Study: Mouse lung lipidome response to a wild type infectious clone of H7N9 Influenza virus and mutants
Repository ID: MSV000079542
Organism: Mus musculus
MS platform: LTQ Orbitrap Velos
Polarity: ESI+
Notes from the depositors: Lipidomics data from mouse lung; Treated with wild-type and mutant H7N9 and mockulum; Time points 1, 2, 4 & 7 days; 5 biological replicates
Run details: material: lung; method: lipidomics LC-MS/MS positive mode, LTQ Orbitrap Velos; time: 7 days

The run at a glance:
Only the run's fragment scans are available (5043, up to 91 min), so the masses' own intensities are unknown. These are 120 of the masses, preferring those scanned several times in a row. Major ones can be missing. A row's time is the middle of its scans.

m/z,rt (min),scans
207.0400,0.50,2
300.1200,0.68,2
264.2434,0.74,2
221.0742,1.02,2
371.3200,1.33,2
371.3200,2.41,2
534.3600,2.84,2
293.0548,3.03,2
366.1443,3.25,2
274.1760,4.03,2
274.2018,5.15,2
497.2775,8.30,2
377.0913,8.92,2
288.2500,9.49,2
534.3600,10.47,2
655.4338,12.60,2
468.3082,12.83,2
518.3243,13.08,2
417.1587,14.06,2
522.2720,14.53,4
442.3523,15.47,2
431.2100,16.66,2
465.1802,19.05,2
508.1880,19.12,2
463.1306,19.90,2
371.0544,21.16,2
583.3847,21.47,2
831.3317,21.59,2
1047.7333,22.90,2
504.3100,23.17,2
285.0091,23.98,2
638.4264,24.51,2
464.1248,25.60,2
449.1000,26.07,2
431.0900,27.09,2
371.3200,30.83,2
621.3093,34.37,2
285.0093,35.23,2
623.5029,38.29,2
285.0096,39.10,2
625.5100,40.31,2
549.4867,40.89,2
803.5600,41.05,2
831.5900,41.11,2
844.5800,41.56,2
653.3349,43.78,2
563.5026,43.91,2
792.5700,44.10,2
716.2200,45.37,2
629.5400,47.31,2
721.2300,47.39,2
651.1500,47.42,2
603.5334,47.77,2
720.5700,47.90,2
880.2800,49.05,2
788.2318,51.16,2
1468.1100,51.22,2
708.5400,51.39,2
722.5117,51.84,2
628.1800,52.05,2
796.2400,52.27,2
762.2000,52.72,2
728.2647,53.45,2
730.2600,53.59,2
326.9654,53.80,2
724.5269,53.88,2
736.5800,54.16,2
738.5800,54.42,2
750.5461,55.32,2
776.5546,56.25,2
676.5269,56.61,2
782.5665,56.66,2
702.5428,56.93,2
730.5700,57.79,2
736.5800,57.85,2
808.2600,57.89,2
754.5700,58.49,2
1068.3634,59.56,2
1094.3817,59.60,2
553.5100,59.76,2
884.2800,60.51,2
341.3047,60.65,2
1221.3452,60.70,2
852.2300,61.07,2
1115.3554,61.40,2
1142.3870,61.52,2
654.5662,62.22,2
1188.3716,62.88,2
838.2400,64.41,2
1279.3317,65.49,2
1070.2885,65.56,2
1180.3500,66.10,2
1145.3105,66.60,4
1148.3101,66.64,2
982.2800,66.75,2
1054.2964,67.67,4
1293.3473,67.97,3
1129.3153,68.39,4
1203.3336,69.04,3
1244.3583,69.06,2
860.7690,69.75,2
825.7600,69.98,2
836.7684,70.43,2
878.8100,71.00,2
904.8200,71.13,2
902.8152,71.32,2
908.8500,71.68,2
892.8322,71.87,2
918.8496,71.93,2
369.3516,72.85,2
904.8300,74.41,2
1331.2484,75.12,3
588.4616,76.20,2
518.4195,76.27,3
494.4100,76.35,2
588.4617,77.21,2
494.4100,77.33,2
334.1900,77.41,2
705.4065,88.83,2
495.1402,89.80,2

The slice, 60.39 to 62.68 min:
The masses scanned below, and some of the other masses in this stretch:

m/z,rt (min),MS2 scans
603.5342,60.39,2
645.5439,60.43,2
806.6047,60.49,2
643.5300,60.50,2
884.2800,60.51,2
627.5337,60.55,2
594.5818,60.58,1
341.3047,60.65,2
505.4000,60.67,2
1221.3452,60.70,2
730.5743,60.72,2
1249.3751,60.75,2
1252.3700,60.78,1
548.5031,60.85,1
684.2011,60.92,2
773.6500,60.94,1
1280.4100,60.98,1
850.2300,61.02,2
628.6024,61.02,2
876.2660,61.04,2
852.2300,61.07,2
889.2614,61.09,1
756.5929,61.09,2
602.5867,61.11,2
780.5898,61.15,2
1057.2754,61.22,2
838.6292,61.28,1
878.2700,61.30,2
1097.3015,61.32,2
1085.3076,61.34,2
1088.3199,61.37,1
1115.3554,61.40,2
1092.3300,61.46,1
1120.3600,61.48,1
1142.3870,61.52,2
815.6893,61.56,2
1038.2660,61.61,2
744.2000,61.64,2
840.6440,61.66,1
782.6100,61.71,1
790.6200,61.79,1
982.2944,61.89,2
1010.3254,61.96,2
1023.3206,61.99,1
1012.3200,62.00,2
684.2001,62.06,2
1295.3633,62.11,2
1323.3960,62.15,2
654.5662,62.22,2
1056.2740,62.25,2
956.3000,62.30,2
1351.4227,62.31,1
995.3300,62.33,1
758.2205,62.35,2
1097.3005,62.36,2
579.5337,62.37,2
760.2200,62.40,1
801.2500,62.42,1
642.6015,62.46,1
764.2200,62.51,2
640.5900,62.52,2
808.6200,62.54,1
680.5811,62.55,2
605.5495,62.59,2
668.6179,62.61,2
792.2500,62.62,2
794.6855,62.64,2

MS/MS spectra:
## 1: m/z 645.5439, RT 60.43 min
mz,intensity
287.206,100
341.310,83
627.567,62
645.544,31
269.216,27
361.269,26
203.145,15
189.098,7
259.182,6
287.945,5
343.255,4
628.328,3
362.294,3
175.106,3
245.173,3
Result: Tentative composition C41H73O5+. Much of the strong signal is not assigned to this ion.

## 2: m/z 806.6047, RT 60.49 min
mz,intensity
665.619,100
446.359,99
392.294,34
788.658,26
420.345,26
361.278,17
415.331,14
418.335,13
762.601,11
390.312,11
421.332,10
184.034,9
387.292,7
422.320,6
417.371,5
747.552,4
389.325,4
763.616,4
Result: Tentative composition C47H85NO7P+.

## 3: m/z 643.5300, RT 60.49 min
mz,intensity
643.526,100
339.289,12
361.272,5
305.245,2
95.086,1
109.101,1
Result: C39H72NaO5+; most likely C39H72O5 as [M+Na]+. No structure assigned. Likely class: Glycerolipids.
Fragment ions:
95.086: C7H11+
109.101: C8H13+
305.245: C18H34NaO2+
339.289: C21H39O3+
361.272: C21H38NaO3+
643.526: precursor

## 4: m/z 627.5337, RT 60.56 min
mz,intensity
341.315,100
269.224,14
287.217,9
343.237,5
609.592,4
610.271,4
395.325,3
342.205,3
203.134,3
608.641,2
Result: Tentative composition C41H71O4+. A better scan would help confirm this. Much of the strong signal is not assigned to this ion.

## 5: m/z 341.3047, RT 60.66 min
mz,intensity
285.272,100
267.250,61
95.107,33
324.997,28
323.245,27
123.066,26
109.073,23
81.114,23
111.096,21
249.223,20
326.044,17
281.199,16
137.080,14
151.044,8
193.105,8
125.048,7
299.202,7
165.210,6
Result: Tentative composition C21H41O3+. A better scan would help confirm this. Much of the strong signal is not assigned to this ion.

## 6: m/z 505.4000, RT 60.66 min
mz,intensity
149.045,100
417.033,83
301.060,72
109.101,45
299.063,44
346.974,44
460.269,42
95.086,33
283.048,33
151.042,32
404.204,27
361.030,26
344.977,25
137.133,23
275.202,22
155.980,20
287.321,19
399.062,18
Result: Fragments with one fitting formula: 137.133 C10H17+, 109.101 C8H13+, 95.086 C7H11+.

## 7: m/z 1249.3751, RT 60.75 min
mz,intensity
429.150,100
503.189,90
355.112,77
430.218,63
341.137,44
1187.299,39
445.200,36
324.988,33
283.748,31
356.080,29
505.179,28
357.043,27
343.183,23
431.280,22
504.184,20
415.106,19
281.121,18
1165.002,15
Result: Tentative composition C64H65O26+.
Fragment ions:
341.137: C20H21O5+
355.112: C27H15O+
429.150: C30H21O3+
430.218: C21H34O9+•
431.280: C26H39O5+
445.200: C28H29O5+
503.189: C26H31O10+
504.184: C22H32O13+•
1187.299: C61H55O25+

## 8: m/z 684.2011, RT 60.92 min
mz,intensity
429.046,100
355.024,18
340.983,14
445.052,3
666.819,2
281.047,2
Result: Reads as siloxane background ion. A better scan would help confirm this.

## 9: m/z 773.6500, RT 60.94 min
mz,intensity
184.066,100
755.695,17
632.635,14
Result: Tentative composition C44H90N2O6P+.

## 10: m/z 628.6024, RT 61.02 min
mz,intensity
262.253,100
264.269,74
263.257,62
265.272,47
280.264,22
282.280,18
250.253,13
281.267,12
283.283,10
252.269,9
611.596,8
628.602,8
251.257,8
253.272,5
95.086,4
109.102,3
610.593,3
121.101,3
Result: [M+H-H2O]+ of Cer 42:3;O2, C42H79NO3 (rule-based lipid annotation). Only the total of carbons and double bonds is known.
Fragment ions:
95.086: C7H11+
250.253: C17H32N+
252.269: C17H34N+
262.253: C18H32N+
264.269: C18H34N+
280.264: C18H34NO+
282.280: C18H36NO+
628.602: precursor

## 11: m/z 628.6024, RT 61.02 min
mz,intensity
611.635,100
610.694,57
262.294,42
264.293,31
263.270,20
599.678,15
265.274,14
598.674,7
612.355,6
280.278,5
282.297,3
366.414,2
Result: Ion formula C42H78NO2+; adduct and structure open. A better scan would help confirm this. Much of the strong signal is not assigned to this ion.

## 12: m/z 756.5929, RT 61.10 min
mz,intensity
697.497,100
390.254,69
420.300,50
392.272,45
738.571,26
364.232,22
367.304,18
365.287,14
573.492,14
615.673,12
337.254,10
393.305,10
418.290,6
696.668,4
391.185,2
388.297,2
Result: Tentative composition C43H83NO7P+. A better scan would help confirm this.
Fragment ions:
337.254: C24H33O+
573.492: C40H63NO+•

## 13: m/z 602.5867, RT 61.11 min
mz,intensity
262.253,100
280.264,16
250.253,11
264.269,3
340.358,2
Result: Ion formula C40H76NO2+; adduct and structure open. Likely class: Fatty Acyls.
Fragment ions:
250.253: C17H32N+
262.253: C18H32N+
280.264: C18H34NO+

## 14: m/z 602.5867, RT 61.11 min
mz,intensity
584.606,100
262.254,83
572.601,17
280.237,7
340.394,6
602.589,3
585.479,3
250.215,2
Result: Tentative composition C40H76NO2+. Much of the strong signal is not assigned to this ion.

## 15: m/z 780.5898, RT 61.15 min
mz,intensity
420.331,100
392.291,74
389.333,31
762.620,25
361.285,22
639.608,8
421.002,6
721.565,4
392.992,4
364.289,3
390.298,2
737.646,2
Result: Tentative composition C45H83NO7P+.
Fragment ions:
361.285: C20H42O3P+
392.291: C20H43NO4P+
639.608: C44H79O2+

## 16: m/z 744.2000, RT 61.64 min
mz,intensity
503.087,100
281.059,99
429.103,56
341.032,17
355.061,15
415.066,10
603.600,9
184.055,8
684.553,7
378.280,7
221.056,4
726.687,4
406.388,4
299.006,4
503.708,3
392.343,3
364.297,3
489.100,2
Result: Tentative formulas, best first: C41H34N3O9S+ 0.09.

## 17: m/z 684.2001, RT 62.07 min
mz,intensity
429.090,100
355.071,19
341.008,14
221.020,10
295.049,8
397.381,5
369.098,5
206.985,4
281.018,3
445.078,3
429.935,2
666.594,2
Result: Reads as siloxane background ion. A better scan would help confirm this.

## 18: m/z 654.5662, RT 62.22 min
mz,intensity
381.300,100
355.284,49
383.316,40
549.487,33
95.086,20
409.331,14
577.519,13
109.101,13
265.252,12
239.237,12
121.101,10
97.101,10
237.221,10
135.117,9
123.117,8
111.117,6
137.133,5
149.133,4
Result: Tentative composition C39H76NO6+.
Fragment ions:
95.086: C7H11+
97.101: C7H13+
109.101: C8H13+
111.117: C8H15+
121.101: C9H13+
123.117: C9H15+
135.117: C10H15+
137.133: C10H17+
149.133: C11H17+
237.221: C16H29O+
239.237: C16H31O+
265.252: C18H33O+
355.284: C21H39O4+
381.300: C23H41O4+
383.316: C23H43O4+
409.331: C25H45O4+
549.487: C35H65O4+
577.519: C37H69O4+

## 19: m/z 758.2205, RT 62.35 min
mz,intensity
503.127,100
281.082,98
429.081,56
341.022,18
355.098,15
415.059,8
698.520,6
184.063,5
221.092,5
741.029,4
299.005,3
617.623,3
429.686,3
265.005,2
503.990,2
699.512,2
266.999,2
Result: Reads as siloxane background ion. A better scan would help confirm this.

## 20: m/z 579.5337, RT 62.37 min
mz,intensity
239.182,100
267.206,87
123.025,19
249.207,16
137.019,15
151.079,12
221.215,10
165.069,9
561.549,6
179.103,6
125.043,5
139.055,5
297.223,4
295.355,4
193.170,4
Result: Ion formula C37H71O4+; adduct and structure open. A better scan would help confirm this.

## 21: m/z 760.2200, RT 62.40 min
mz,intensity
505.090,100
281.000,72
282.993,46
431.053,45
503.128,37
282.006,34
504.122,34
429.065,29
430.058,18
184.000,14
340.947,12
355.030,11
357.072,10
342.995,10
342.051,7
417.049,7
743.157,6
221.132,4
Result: Reads as siloxane background ion. A better scan would help confirm this.

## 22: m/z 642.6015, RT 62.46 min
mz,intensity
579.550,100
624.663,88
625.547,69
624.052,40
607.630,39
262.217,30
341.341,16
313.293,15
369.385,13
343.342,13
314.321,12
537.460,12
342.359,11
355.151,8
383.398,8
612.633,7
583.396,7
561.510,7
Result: Tentative composition C39H80NO5+. A better scan would help confirm this. Much of the strong signal is not assigned to this ion.

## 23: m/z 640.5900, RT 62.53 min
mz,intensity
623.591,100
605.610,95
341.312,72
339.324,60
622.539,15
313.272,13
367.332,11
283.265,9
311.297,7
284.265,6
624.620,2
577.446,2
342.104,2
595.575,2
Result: Ion formula C39H78NO5+; adduct and structure open. A better scan would help confirm this. Much of the strong signal is not assigned to this ion.

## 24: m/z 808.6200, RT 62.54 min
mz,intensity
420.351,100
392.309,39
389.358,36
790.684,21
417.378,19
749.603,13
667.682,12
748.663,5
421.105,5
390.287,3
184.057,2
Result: Tentative composition C47H87NO7P+. A better scan would help confirm this.

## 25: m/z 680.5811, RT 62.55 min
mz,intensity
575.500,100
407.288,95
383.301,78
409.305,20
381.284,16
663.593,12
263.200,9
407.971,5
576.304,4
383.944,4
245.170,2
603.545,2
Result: Ion formula C41H78NO6+; adduct and structure open. A better scan would help confirm this.

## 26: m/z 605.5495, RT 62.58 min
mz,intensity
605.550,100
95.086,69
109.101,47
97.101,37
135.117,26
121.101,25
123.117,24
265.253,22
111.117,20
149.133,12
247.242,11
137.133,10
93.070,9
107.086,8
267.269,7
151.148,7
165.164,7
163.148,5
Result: Ion formula C39H73O4+; adduct and structure open. Likely class: Glycerolipids.
Fragment ions:
93.070: C7H9+
95.086: C7H11+
97.101: C7H13+
107.086: C8H11+
109.101: C8H13+
111.117: C8H15+
121.101: C9H13+
123.117: C9H15+
135.117: C10H15+
137.133: C10H17+
149.133: C11H17+
151.148: C11H19+
163.148: C12H19+
165.164: C12H21+
247.242: C18H31+
265.253: C18H33O+
267.269: C18H35O+
605.550: precursor

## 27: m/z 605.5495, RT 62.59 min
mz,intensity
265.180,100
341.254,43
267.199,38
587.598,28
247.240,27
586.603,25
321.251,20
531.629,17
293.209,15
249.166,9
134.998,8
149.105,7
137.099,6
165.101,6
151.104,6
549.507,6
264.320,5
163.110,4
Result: Ion formula C39H73O4+; adduct and structure open. A better scan would help confirm this.

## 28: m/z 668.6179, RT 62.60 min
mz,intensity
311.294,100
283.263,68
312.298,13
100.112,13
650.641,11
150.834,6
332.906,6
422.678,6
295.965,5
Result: Tentative composition C41H82NO5+.
Fragment ions:
283.263: C18H35O2+
311.294: C20H39O2+

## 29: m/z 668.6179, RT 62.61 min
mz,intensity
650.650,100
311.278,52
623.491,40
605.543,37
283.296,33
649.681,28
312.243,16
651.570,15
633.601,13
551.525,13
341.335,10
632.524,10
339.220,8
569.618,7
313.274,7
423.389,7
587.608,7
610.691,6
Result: Tentative composition C41H82NO5+.

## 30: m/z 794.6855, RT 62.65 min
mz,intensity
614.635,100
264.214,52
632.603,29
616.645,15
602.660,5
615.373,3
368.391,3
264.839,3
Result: C48H92NO7+; most likely C48H93NO8 as [M+H-H2O]+. No structure assigned. Likely class: Sphingolipids. A better scan would help confirm this.
Fragment ions:
602.660: C42H84N+

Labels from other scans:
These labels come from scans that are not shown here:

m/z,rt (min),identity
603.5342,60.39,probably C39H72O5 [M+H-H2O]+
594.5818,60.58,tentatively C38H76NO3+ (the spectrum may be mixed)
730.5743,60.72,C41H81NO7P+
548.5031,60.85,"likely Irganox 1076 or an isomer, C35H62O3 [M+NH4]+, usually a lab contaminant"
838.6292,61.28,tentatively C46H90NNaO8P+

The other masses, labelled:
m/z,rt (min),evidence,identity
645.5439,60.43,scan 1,tentatively C41H73O5+ (the spectrum may be mixed)
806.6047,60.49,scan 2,tentatively C47H85NO7P+
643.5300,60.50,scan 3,probably C39H72O5 [M+Na]+
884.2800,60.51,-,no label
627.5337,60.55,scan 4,tentatively C41H71O4+ (the spectrum may be mixed)
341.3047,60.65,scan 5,tentatively C21H41O3+ (the spectrum may be mixed)
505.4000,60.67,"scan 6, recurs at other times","no label (perhaps background, or a peak's tail)"
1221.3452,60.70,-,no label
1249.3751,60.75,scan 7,tentatively C64H65O26+
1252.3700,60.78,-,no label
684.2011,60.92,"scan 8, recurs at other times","probably a siloxane background ion (perhaps background, or a peak's tail)"
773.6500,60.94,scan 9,tentatively C44H90N2O6P+
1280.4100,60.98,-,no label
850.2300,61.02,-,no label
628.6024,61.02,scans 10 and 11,"Cer 42:3;O2, C42H79NO3 [M+H-H2O]+"
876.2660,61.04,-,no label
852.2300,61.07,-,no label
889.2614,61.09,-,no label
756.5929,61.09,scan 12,tentatively C43H83NO7P+
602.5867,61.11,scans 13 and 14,C40H76NO2+
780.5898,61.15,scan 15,tentatively C45H83NO7P+
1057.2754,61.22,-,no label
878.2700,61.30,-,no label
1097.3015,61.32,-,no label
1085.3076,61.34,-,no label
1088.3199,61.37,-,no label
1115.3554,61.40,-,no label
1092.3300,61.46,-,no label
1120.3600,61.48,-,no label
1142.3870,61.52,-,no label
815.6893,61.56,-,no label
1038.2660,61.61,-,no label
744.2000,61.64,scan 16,no label
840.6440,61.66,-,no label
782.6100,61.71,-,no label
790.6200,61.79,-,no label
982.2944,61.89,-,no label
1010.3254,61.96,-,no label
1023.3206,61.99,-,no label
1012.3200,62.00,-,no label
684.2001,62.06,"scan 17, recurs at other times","probably a siloxane background ion (perhaps background, or a peak's tail)"
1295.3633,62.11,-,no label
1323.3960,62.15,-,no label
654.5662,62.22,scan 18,tentatively C39H76NO6+
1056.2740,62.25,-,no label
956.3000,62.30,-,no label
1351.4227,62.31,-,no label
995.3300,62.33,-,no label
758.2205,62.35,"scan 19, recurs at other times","probably a siloxane background ion (perhaps background, or a peak's tail)"
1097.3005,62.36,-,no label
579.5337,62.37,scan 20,probably C37H71O4+
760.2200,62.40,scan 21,probably a siloxane background ion
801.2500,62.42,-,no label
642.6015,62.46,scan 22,tentatively C39H80NO5+ (the spectrum may be mixed)
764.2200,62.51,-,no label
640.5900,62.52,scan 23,probably C39H78NO5+ (the spectrum may be mixed)
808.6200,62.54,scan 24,tentatively C47H87NO7P+
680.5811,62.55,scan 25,probably C41H78NO6+
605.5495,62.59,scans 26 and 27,C39H73O4+
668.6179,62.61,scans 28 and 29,tentatively C41H82NO5+
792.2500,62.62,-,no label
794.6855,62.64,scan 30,probably C48H93NO8 [M+H-H2O]+